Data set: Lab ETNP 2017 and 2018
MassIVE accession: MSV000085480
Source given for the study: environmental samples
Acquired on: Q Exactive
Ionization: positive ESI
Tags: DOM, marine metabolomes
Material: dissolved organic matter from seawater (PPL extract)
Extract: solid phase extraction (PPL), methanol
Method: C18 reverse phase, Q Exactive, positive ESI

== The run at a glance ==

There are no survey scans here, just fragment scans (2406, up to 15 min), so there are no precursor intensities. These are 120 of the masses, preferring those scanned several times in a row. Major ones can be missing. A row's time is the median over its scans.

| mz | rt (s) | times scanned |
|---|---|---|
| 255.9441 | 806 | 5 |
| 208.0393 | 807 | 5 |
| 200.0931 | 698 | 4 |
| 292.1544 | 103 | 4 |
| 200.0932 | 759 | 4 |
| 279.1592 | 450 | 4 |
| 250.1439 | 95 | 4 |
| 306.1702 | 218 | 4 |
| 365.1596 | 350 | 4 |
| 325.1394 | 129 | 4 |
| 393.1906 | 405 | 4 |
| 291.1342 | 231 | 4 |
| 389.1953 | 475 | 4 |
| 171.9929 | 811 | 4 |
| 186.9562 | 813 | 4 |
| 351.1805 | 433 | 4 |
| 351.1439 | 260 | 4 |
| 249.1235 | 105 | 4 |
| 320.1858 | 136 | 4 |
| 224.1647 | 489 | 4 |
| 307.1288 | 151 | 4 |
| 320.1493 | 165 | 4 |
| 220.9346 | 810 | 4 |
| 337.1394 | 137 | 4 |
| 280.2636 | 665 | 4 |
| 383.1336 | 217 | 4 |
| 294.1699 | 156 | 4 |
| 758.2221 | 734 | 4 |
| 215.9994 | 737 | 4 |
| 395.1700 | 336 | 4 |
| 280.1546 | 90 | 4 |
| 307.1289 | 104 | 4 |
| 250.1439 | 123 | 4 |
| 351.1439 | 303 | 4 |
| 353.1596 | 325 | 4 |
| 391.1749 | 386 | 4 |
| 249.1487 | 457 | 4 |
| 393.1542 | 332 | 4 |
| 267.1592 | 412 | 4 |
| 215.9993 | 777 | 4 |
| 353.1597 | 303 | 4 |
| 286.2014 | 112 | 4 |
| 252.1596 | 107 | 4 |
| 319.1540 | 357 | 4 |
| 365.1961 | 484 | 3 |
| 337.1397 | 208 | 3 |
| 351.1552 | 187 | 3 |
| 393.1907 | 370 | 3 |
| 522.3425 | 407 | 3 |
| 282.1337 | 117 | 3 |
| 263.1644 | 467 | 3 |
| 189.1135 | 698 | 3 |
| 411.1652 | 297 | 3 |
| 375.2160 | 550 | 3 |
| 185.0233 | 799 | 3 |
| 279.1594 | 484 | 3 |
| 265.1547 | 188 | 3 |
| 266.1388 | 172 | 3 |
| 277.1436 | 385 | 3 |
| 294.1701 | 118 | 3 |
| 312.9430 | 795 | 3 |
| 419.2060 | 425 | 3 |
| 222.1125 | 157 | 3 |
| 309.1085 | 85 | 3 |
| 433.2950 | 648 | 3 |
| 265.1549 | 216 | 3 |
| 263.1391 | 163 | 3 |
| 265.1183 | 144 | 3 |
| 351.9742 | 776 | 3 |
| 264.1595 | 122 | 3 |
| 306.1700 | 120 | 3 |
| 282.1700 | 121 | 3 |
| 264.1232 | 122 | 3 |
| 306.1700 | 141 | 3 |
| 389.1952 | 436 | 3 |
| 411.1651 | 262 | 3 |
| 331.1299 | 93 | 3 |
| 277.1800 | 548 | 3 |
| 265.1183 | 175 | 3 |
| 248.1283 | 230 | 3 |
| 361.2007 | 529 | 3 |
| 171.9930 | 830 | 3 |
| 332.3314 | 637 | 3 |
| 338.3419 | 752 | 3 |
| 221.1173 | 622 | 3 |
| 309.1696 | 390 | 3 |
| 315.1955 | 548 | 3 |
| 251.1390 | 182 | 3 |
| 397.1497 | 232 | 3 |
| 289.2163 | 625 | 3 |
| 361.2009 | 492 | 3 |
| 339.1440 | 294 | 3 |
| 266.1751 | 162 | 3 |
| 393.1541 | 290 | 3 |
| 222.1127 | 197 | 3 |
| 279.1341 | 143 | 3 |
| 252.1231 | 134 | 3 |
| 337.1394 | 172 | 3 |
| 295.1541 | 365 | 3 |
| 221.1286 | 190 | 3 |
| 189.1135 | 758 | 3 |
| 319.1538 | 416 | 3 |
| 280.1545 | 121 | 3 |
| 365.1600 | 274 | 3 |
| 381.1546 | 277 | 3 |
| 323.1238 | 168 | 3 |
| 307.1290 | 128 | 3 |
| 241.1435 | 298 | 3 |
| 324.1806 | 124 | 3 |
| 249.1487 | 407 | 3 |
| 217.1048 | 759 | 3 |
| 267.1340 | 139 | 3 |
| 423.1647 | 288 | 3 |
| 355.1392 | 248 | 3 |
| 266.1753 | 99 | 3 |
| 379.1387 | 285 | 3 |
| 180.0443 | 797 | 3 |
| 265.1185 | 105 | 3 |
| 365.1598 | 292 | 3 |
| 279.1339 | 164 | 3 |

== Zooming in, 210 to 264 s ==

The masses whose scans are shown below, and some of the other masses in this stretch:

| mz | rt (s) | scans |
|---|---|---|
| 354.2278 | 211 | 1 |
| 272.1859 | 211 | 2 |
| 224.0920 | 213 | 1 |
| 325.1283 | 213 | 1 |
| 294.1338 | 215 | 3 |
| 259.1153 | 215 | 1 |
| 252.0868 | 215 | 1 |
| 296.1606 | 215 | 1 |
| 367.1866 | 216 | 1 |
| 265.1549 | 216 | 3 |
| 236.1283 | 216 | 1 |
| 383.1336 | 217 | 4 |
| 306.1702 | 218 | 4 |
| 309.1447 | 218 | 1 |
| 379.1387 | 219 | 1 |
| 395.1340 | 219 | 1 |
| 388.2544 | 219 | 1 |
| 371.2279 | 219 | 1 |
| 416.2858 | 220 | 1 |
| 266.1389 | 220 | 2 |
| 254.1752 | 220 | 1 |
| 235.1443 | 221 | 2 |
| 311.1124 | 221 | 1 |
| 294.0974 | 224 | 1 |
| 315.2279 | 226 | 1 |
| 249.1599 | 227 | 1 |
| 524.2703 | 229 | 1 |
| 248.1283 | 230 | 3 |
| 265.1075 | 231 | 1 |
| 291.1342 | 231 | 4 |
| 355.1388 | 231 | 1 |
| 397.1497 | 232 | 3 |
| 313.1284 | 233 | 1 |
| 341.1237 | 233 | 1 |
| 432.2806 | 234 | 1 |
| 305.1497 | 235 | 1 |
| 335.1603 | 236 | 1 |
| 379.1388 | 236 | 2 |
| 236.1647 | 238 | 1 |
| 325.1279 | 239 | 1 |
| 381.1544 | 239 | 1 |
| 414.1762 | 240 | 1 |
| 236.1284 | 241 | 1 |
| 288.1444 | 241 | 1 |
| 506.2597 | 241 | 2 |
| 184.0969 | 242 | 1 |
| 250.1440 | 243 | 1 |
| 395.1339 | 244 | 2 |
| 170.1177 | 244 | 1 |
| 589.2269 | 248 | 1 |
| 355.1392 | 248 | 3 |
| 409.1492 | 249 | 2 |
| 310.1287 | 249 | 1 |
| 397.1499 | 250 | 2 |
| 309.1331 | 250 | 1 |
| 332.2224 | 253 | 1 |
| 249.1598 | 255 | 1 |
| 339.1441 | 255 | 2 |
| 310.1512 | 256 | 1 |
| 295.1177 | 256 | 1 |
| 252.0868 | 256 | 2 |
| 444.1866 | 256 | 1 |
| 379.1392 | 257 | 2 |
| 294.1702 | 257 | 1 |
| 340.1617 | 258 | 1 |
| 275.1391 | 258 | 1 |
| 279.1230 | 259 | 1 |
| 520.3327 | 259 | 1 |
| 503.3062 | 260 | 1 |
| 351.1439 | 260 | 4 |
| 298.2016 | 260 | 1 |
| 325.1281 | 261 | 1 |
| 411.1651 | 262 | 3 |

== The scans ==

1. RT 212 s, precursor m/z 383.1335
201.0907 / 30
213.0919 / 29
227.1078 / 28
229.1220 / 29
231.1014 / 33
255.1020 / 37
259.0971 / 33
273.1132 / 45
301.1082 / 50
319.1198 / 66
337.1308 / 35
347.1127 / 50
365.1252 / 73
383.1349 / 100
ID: C18H23O9+; most likely C18H22O9 as [M+H]+. No structure assigned. Confidence 0.93.
Annotated peaks:
  m/z 383.1349 C18H23O9+ (precursor)
  m/z 347.1127 C18H19O7+
  m/z 301.1082 C17H17O5+
  m/z 273.1132 C16H17O4+
  m/z 259.0971 C15H15O4+
  m/z 255.1020 C16H15O3+
  m/z 231.1014 C14H15O3+
  m/z 229.1220 C15H17O2+
  m/z 227.1078 C15H15O2+
  m/z 213.0919 C14H13O2+
  m/z 201.0907 C13H13O2+

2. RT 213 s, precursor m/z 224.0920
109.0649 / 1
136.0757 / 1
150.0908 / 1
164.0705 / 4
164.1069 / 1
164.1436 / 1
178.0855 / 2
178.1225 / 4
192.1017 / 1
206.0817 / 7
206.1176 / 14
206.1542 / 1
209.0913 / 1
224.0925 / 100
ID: C11H14NO4+; most likely C11H13NO4 as [M+H]+. No structure assigned.

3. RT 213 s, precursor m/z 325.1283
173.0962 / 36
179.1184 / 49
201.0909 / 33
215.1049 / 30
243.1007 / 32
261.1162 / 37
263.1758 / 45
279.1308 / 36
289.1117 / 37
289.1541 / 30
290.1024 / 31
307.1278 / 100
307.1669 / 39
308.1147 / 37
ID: Likely calcium adduct ion: CaC11H24N3O4Na+. Confidence 0.61.

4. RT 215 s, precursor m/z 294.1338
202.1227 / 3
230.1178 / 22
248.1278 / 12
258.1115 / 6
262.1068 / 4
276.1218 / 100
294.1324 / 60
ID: C15H20NO5+; most likely C15H19NO5 as [M+H]+. No structure assigned.

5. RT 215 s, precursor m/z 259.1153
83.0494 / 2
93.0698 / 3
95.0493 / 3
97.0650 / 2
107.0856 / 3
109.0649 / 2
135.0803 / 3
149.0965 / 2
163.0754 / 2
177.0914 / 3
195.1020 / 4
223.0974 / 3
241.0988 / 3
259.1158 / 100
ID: C10H20NaO6+; most likely C10H20O6 as [M+Na]+. No structure assigned. Another ion of the same compound would help confirm this. Confidence 0.93.
Annotated peaks:
  m/z 259.1158 C10H20NaO6+ (precursor)
  m/z 163.0754 C10H11O2+
  m/z 135.0803 C9H11O+
  m/z 109.0649 C7H9O+
  m/z 107.0856 C8H11+
  m/z 97.0650 C6H9O+
  m/z 95.0493 C6H7O+
  m/z 93.0698 C7H9+
  m/z 83.0494 C5H7O+

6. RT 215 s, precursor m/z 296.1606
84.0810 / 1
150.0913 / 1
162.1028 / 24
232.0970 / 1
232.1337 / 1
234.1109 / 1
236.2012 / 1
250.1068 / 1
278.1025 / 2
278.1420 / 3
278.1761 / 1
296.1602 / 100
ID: C14H22N3O4+; most likely C14H21N3O4 as [M+H]+. No structure assigned. This scan alone may not settle the call. Confidence 0.75.
Chance of each structure for C14H21N3O4 [M+H]+:
  0.17 Cc1cc2nc(N)n(CC(O)C(O)C(O)CO)c2cc1C (in silico)
  0.83 not listed
Annotated peaks:
  m/z 296.1602 C14H22N3O4+ (precursor)
  m/z 250.1068 C13H16NO4+
  m/z 162.1028 C9H12N3+
  m/z 150.0913 C9H12NO+

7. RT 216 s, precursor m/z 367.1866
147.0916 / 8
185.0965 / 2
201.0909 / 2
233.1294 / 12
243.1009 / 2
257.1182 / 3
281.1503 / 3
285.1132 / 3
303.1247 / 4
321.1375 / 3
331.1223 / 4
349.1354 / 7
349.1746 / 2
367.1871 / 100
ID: Best ion formula, uncertain: C18H27N2O6+. Confidence 0.56.
Annotated peaks:
  m/z 367.1871 C18H27N2O6+ (precursor)
  m/z 285.1132 C17H17O4+
  m/z 281.1503 C14H21N2O4+
  m/z 257.1182 C16H17O3+
  m/z 243.1009 C15H15O3+
  m/z 233.1294 C13H17N2O2+
  m/z 201.0909 C13H13O2+
  m/z 185.0965 C13H13O+
  m/z 147.0916 C9H11N2+

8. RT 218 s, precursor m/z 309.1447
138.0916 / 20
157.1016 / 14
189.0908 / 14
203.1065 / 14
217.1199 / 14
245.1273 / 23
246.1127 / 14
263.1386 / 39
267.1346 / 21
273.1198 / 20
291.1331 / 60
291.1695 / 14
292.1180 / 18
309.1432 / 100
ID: The ion is C15H21N2O5+. Confidence 0.99.
Annotated peaks:
  m/z 309.1432 C15H21N2O5+ (precursor)
  m/z 292.1180 C15H18NO5+
  m/z 267.1346 C13H19N2O4+
  m/z 263.1386 C14H19N2O3+
  m/z 246.1127 C14H16NO3+
  m/z 203.1065 C13H15O2+
  m/z 189.0908 C12H13O2+
  m/z 157.1016 C12H13+
  m/z 138.0916 C8H12NO+

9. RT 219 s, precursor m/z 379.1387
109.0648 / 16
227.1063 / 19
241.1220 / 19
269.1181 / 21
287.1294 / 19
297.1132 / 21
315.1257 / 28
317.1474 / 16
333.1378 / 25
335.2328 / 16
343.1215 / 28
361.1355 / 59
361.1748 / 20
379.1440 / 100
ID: Small ions: 109.0648 C7H9O+.

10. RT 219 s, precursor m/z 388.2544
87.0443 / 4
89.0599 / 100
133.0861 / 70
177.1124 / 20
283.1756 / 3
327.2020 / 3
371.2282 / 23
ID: Best structure, with high confidence: Octaethylene glycol, OCCOCCOCCOCCOCCOCCOCCOCCO (C16H34O9, [M+NH4]+). Confidence 0.91. Likely class: Organooxygen compounds.
Chance of each structure for C16H34O9 [M+NH4]+:
  0.91 Octaethylene glycol, OCCOCCOCCOCCOCCOCCOCCOCCO
  0.09 not listed
Annotated peaks:
  m/z 371.2282 C16H35O9+
  m/z 177.1124 C8H17O4+ (piece *CCOCCOCCOCCO)
  m/z 89.0599 C4H9O2+ (piece *CCOCCO)

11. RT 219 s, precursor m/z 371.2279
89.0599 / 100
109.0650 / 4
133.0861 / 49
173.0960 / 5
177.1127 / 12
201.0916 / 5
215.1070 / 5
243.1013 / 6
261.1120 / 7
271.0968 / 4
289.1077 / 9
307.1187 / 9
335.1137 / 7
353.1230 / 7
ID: Appears at about the same time as scan 10, and the two masses fit one molecule, C16H34O9, as [M+NH4]+ there and [M+H]+ here. Tentatively Octaethylene glycol, OCCOCCOCCOCCOCCOCCOCCOCCO (C16H34O9, [M+H]+). Confidence 0.63.
Chance of each structure for C16H34O9 [M+H]+:
  0.63 Octaethylene glycol, OCCOCCOCCOCCOCCOCCOCCOCCO
  0.37 not listed
Annotated peaks:
  m/z 201.0916 C13H13O2+
  m/z 177.1127 C8H17O4+
  m/z 173.0960 C12H13O+
  m/z 109.0650 C7H9O+
  m/z 89.0599 C4H9O2+

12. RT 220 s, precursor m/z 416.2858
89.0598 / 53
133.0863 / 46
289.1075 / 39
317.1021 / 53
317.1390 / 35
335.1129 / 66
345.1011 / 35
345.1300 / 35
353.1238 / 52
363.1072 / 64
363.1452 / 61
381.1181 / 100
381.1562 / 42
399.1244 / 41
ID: Best ion formula, uncertain: C18H42NO9+. Some main peaks are unassigned, so the spectrum may be mixed.

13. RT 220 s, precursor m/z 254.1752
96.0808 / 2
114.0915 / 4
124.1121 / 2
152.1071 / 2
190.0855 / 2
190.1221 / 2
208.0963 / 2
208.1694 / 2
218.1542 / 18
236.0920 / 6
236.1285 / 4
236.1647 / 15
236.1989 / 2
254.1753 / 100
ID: C14H24NO3+; most likely C14H23NO3 as [M+H]+. No structure assigned. Confidence 0.84.
Annotated peaks:
  m/z 254.1753 C14H24NO3+ (precursor)
  m/z 236.1647 C14H22NO2+
  m/z 218.1542 C14H20NO+
  m/z 208.1694 C13H22NO+
  m/z 190.1221 C12H16NO+
  m/z 152.1071 C9H14NO+
  m/z 124.1121 C8H14N+
  m/z 114.0915 C6H12NO+
  m/z 96.0808 C6H10N+

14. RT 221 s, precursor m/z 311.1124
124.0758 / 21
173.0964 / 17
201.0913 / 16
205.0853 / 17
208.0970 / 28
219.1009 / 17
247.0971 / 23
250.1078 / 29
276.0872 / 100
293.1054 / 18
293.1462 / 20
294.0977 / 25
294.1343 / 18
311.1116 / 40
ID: The ion is C15H19O7+. This scan alone may not settle the call.

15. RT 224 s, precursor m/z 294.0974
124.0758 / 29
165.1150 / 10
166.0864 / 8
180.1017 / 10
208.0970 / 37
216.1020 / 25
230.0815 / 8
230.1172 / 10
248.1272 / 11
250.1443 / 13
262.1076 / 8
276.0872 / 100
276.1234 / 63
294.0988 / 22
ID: C14H16NO6+; most likely C14H15NO6 as [M+H]+. No structure assigned. Confidence 0.71.
Annotated peaks:
  m/z 294.0988 C14H16NO6+ (precursor)
  m/z 276.0872 C14H14NO5+
  m/z 230.0815 C13H12NO3+
  m/z 216.1020 C13H14NO2+
  m/z 208.0970 C11H14NO3+
  m/z 180.1017 C10H14NO2+
  m/z 166.0864 C9H12NO2+
  m/z 124.0758 C7H10NO+

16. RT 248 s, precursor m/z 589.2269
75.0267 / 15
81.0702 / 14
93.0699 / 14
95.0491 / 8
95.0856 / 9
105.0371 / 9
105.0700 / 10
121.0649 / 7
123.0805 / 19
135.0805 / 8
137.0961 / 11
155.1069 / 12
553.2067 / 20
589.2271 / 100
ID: Losses from the precursor: 2 H2O to 553.2067. Small ions: 155.1069 C9H15O2+, 137.0961 C9H13O+, 135.0805 C9H11O+, 123.0805 C8H11O+, 121.0649 C8H9O+, 105.0700 C8H9+, 95.0856 C7H11+, 95.0491 C6H7O+, 93.0699 C7H9+, 81.0702 C6H9+.

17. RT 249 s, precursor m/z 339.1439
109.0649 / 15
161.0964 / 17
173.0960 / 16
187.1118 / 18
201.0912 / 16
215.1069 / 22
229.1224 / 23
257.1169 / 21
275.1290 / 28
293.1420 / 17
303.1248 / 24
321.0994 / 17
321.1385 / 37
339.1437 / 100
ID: C17H23O7+; most likely C17H22O7 as [M+H]+. No structure assigned. Confidence 0.94.
Annotated peaks:
  m/z 339.1437 C17H23O7+ (precursor)
  m/z 275.1290 C16H19O4+
  m/z 257.1169 C16H17O3+
  m/z 229.1224 C15H17O2+
  m/z 215.1069 C14H15O2+
  m/z 201.0912 C13H13O2+
  m/z 187.1118 C13H15O+
  m/z 173.0960 C12H13O+
  m/z 161.0964 C11H13O+
  m/z 109.0649 C7H9O+

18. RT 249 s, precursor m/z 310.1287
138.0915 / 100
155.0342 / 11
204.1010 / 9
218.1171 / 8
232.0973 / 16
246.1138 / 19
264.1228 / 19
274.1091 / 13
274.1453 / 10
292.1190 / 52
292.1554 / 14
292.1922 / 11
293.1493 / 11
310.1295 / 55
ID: C15H20NO6+; most likely C15H19NO6 as [M+H]+. No structure assigned. Confidence 0.89.
Annotated peaks:
  m/z 310.1295 C15H20NO6+ (precursor)
  m/z 292.1190 C15H18NO5+
  m/z 264.1228 C14H18NO4+
  m/z 232.0973 C13H14NO3+
  m/z 218.1171 C13H16NO2+
  m/z 155.0342 C7H7O4+
  m/z 138.0915 C8H12NO+

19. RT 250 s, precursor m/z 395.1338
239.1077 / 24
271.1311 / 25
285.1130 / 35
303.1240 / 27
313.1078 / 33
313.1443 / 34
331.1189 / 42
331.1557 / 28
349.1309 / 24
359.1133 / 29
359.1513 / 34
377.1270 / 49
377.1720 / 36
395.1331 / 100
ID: C19H23O9+; most likely C19H22O9 as [M+H]+. No structure assigned. Confidence 0.92.
Annotated peaks:
  m/z 395.1331 C19H23O9+ (precursor)
  m/z 359.1133 C19H19O7+
  m/z 331.1189 C18H19O6+
  m/z 313.1078 C18H17O5+
  m/z 285.1130 C17H17O4+
  m/z 239.1077 C16H15O2+

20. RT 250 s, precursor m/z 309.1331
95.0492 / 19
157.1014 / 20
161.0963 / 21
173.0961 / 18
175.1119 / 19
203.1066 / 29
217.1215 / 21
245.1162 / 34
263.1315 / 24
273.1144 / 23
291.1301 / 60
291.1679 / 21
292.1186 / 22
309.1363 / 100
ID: Losses from the precursor: CH2O2 + H2O to 245.1162. Small ions: 157.1014 C12H13+, 95.0492 C6H7O+.

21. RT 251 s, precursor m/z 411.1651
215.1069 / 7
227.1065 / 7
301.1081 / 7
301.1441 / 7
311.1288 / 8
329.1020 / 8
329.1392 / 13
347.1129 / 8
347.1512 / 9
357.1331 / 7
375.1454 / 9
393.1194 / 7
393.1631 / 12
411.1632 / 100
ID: Tentatively Bruceine D, CC1=CC(=O)C(O)C2(C)C1CC1OC(=O)C(O)C3(O)C4(C)OCC13C2C(O)C4O or a related isomer (C20H26O9, [M+H]+). Confidence 0.53.
Annotated peaks:
  m/z 411.1632 C20H27O9+ (precursor)
  m/z 357.1331 C20H21O6+
  m/z 347.1129 C18H19O7+
  m/z 329.1392 C19H21O5+
  m/z 329.1020 C18H17O6+
  m/z 311.1288 C19H19O4+
  m/z 301.1441 C18H21O4+
  m/z 301.1081 C17H17O5+
  m/z 227.1065 C15H15O2+
  m/z 215.1069 C14H15O2+

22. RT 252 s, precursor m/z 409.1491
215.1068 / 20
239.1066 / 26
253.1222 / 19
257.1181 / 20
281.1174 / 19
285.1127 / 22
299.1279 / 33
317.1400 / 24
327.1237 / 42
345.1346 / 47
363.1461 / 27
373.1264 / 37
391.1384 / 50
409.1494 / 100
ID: Tentatively Eurycomanone, C=C1C(O)C2(O)OCC34C(CC5C(C)=CC(=O)C(O)C5(C)C23)OC(=O)C(O)C14O or a related isomer (C20H24O9, [M+H]+). Confidence 0.56.
Chance of each structure for C20H24O9 [M+H]+:
  0.19 Eurycomanone, C=C1C(O)C2(O)OCC34C(CC5C(C)=CC(=O)C(O)C5(C)C23)OC(=O)C(O)C14O
  0.09 CC1C(=O)OC2C(O)C34C5CC(C(C)(C)C)C36CC(=O)OC6OC4(C(=O)O5)C12O
  0.07 CC1=CC(=O)C(O)C2(C)C1CC1OC(=O)C(O)C3(O)C(C)C4(O)C(=O)OCC13C42
  0.65 not listed
Annotated peaks:
  m/z 409.1494 C20H25O9+ (precursor)
  m/z 391.1384 C20H23O8+
  m/z 327.1237 C19H19O5+
  m/z 299.1279 C18H19O4+
  m/z 285.1127 C17H17O4+
  m/z 281.1174 C18H17O3+
  m/z 257.1181 C16H17O3+
  m/z 253.1222 C17H17O2+
  m/z 239.1066 C16H15O2+
  m/z 215.1068 C14H15O2+

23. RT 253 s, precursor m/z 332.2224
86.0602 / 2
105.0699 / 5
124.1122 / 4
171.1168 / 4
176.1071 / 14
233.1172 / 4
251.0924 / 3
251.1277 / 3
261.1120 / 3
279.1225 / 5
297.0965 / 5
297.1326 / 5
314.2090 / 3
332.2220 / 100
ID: Best ion formula, uncertain: C20H30NO3+. Confidence 0.84.
Annotated peaks:
  m/z 332.2220 C20H30NO3+ (precursor)
  m/z 233.1172 C14H17O3+
  m/z 176.1071 C11H14NO+
  m/z 171.1168 C13H15+
  m/z 124.1122 C8H14N+
  m/z 105.0699 C8H9+
  m/z 86.0602 C4H8NO+

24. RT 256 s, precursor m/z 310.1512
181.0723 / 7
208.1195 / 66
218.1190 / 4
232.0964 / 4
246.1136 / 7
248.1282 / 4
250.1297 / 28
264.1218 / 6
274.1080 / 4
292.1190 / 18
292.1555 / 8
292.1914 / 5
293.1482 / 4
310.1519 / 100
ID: Best ion formula, uncertain: C13H20N5O4+. Confidence 0.60.
Annotated peaks:
  m/z 310.1519 C13H20N5O4+ (precursor)
  m/z 250.1297 C11H16N5O2+
  m/z 208.1195 C9H14N5O+
  m/z 181.0723 C7H9N4O2+

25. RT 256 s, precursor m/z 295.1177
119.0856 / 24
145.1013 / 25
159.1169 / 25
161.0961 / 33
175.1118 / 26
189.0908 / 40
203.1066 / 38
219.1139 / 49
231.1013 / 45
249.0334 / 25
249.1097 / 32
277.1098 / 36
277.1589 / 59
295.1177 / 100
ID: C15H19O6+; most likely C15H18O6 as [M+H]+. No structure assigned. Confidence 0.85.
Chance of each structure for C15H18O6 [M+H]+:
  0.10 Merrilactone A, CC12OC3C4(C)C(=O)OCC4(C)C4(CC1O)OC(=O)CC324
  0.90 not listed
Annotated peaks:
  m/z 295.1177 C15H19O6+ (precursor)
  m/z 231.1013 C14H15O3+
  m/z 203.1066 C13H15O2+
  m/z 189.0908 C12H13O2+
  m/z 175.1118 C12H15O+
  m/z 161.0961 C11H13O+
  m/z 159.1169 C12H15+
  m/z 119.0856 C9H11+

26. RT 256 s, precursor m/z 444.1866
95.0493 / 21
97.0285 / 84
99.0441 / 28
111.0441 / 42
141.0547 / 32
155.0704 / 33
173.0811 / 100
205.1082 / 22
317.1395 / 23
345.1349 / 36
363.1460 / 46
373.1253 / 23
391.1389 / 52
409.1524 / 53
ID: Small ions: 173.0811 C8H13O4+, 155.0704 C8H11O3+, 141.0547 C7H9O3+, 111.0441 C6H7O2+, 99.0441 C5H7O2+, 97.0285 C5H5O2+, 95.0493 C6H7O+.

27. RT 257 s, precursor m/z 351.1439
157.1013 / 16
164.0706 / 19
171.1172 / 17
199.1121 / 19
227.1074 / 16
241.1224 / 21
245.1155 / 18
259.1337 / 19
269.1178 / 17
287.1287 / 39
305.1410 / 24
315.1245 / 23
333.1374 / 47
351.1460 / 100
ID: C18H23O7+; most likely C18H22O7 as [M+H]+. No structure assigned. Confidence 0.92.
Chance of each structure for C18H22O7 [M+H]+:
  0.19 CCc1oc(=O)cc2c1CC1OC(=O)C3(C)C(O)C(O)C(O)C2(C)C13
  0.05 CC1C(=O)OC2CC34C5CC(C(C)(C)C)C3C(=O)OC4(C(=O)O5)C21O
  0.05 CC(O)C1OC(=O)C=C2C3(C)C(O)CCC4(C)C(=O)OC(C43)C3OC213
  0.04 CC(C)c1oc(=O)cc2c1C(O)C1OC(=O)C3CC(O)C(O)C2(C)C31
  0.67 not listed
Annotated peaks:
  m/z 351.1460 C18H23O7+ (precursor)
  m/z 287.1287 C17H19O4+
  m/z 269.1178 C17H17O3+
  m/z 259.1337 C16H19O3+
  m/z 241.1224 C16H17O2+
  m/z 227.1074 C15H15O2+
  m/z 199.1121 C14H15O+
  m/z 171.1172 C13H15+
  m/z 157.1013 C12H13+

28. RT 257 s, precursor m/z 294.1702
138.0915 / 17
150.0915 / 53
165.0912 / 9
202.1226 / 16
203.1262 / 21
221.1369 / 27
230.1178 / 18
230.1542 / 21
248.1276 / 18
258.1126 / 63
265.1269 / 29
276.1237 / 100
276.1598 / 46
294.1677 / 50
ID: Losses from the precursor: H2O to 276.1598, C2H6O to 248.1276, CH2O2 + H2O to 230.1542. Small ions: 165.0912 C10H13O2+, 150.0915 C9H12NO+, 138.0915 C8H12NO+.

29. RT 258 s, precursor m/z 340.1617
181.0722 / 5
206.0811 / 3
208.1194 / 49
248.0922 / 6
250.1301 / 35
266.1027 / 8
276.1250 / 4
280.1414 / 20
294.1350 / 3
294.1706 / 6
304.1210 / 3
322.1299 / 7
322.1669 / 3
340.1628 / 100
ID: Losses from the precursor: C2H4O2 to 280.1414, C5H8O4 to 208.1194.

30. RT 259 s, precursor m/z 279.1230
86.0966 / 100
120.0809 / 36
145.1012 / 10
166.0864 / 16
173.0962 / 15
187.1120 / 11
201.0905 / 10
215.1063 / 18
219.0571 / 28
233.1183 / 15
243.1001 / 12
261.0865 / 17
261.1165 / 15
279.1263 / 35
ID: Losses from the precursor: CH2O2 to 233.1183, CH2O2 + H2O to 215.1063. Small ions: 120.0809 C8H10N+, 86.0966 C5H12N+. Commonly read as 120.0809 (phenylalanine immonium), 86.0966 (leucine or isoleucine immonium), though other structures fit.

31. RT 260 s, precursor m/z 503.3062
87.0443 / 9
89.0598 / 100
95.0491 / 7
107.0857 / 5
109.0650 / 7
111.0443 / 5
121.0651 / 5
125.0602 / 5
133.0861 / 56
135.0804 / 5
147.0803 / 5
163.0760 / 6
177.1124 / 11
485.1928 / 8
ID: [M+H]+ of C22H46O12, probably undecaethylene glycol, OCCOCCOCCOCCOCCOCCOCCOCCOCCOCCOCCO. Confidence 0.74.
Chance of each structure for C22H46O12 [M+H]+:
  0.74 undecaethylene glycol, OCCOCCOCCOCCOCCOCCOCCOCCOCCOCCOCCO
  0.26 not listed
Annotated peaks:
  m/z 177.1124 C8H17O4+ (piece *CCOCCOCCOCCO)
  m/z 163.0760 C10H11O2+
  m/z 147.0803 C10H11O+
  m/z 135.0804 C9H11O+
  m/z 125.0602 C7H9O2+
  m/z 121.0651 C8H9O+
  m/z 111.0443 C6H7O2+
  m/z 109.0650 C7H9O+
  m/z 107.0857 C8H11+
  m/z 95.0491 C6H7O+
  m/z 89.0598 C4H9O2+ (piece *CCOCCO)
  m/z 87.0443 C4H7O2+

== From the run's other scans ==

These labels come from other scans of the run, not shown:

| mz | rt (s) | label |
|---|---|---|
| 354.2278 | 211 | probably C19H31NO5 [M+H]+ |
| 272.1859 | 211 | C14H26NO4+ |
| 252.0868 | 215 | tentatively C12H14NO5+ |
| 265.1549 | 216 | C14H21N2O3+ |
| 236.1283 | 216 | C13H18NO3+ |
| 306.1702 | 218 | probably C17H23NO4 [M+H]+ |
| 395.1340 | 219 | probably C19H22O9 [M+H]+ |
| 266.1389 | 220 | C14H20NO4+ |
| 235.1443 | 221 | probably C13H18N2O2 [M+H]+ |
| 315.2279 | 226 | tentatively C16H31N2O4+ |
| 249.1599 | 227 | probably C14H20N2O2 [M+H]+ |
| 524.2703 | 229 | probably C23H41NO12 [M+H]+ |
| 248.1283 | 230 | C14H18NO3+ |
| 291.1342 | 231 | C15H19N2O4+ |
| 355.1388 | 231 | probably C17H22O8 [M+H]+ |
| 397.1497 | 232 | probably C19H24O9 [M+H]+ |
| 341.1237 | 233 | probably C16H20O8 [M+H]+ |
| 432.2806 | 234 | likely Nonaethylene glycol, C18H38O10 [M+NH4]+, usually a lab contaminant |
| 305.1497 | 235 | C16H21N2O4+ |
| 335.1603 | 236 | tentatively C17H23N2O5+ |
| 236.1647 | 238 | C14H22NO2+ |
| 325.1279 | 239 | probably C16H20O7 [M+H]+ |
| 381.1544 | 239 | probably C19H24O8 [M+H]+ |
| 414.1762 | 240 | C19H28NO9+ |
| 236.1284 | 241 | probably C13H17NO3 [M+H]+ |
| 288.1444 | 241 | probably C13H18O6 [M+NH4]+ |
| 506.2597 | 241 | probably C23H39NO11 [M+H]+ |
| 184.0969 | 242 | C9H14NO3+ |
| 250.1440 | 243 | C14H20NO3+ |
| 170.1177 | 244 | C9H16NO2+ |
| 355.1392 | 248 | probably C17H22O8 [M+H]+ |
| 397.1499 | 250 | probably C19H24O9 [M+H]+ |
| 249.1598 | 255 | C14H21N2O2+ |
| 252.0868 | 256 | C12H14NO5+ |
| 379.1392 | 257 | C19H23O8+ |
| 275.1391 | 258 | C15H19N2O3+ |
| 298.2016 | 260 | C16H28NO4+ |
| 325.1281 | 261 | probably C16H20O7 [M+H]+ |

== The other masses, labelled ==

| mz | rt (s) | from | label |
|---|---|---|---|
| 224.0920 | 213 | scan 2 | probably C11H13NO4 [M+H]+ |
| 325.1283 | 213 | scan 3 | probably a calcium adduct ion |
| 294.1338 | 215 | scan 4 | probably C15H19NO5 [M+H]+ |
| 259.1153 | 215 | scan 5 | probably C10H20O6 [M+Na]+ |
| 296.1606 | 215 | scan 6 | probably C14H21N3O4 [M+H]+ |
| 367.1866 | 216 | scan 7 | tentatively C18H27N2O6+ |
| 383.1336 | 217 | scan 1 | probably C18H22O9 [M+H]+ |
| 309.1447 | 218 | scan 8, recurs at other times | C15H21N2O5+ (perhaps background, or a peak's tail) |
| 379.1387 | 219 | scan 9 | no label |
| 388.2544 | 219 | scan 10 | Octaethylene glycol, C16H34O9 [M+NH4]+, usually a lab contaminant |
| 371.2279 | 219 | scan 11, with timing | probably [M+H]+ of the molecule that gives 388.2544 (Octaethylene glycol), usually a lab contaminant |
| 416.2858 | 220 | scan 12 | tentatively C18H42NO9+ (the spectrum may be mixed) |
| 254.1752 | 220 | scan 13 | probably C14H23NO3 [M+H]+ |
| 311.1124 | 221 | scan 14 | probably C15H19O7+ |
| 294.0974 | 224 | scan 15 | probably C14H15NO6 [M+H]+ |
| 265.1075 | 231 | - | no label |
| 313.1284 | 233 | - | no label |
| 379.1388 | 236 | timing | probably [M+H-H2O]+ of the molecule that gives 397.1497 (C19H24O9) |
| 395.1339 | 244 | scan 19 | probably C19H22O9 [M+H]+ |
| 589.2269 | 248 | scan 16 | no label |
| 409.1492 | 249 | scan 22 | tentatively Eurycomanone or an isomer, C20H24O9 [M+H]+ |
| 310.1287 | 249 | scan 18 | probably C15H19NO6 [M+H]+ |
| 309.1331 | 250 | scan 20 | no label |
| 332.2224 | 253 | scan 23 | tentatively C20H30NO3+ |
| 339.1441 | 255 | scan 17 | probably C17H22O7 [M+H]+ |
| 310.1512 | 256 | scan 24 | tentatively C13H20N5O4+ |
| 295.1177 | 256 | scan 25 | probably C15H18O6 [M+H]+ |
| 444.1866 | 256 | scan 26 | no label |
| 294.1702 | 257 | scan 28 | no label |
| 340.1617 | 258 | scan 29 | no label |
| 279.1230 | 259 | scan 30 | no label |
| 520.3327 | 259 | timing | probably [M+NH4]+ of the molecule that gives 503.3062 (likely undecaethylene glycol), usually a lab contaminant |
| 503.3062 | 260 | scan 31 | likely undecaethylene glycol, C22H46O12 [M+H]+, usually a lab contaminant |
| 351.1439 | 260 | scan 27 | probably C18H22O7 [M+H]+ |
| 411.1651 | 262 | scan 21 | tentatively Bruceine D or an isomer, C20H26O9 [M+H]+ |

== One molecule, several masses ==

- At 219 s, 2 masses probably come from one molecule, Octaethylene glycol (C16H34O9), usually a lab contaminant: 388.2544 [M+NH4]+ and 371.2279 [M+H]+.
- At 232 s, 2 masses probably come from one molecule, C19H24O9: 397.1497 [M+H]+ and 379.1388 [M+H-H2O]+.
- At 260 s, 2 masses probably come from one molecule, likely undecaethylene glycol (C22H46O12), usually a lab contaminant: 503.3062 [M+H]+ and 520.3327 [M+NH4]+.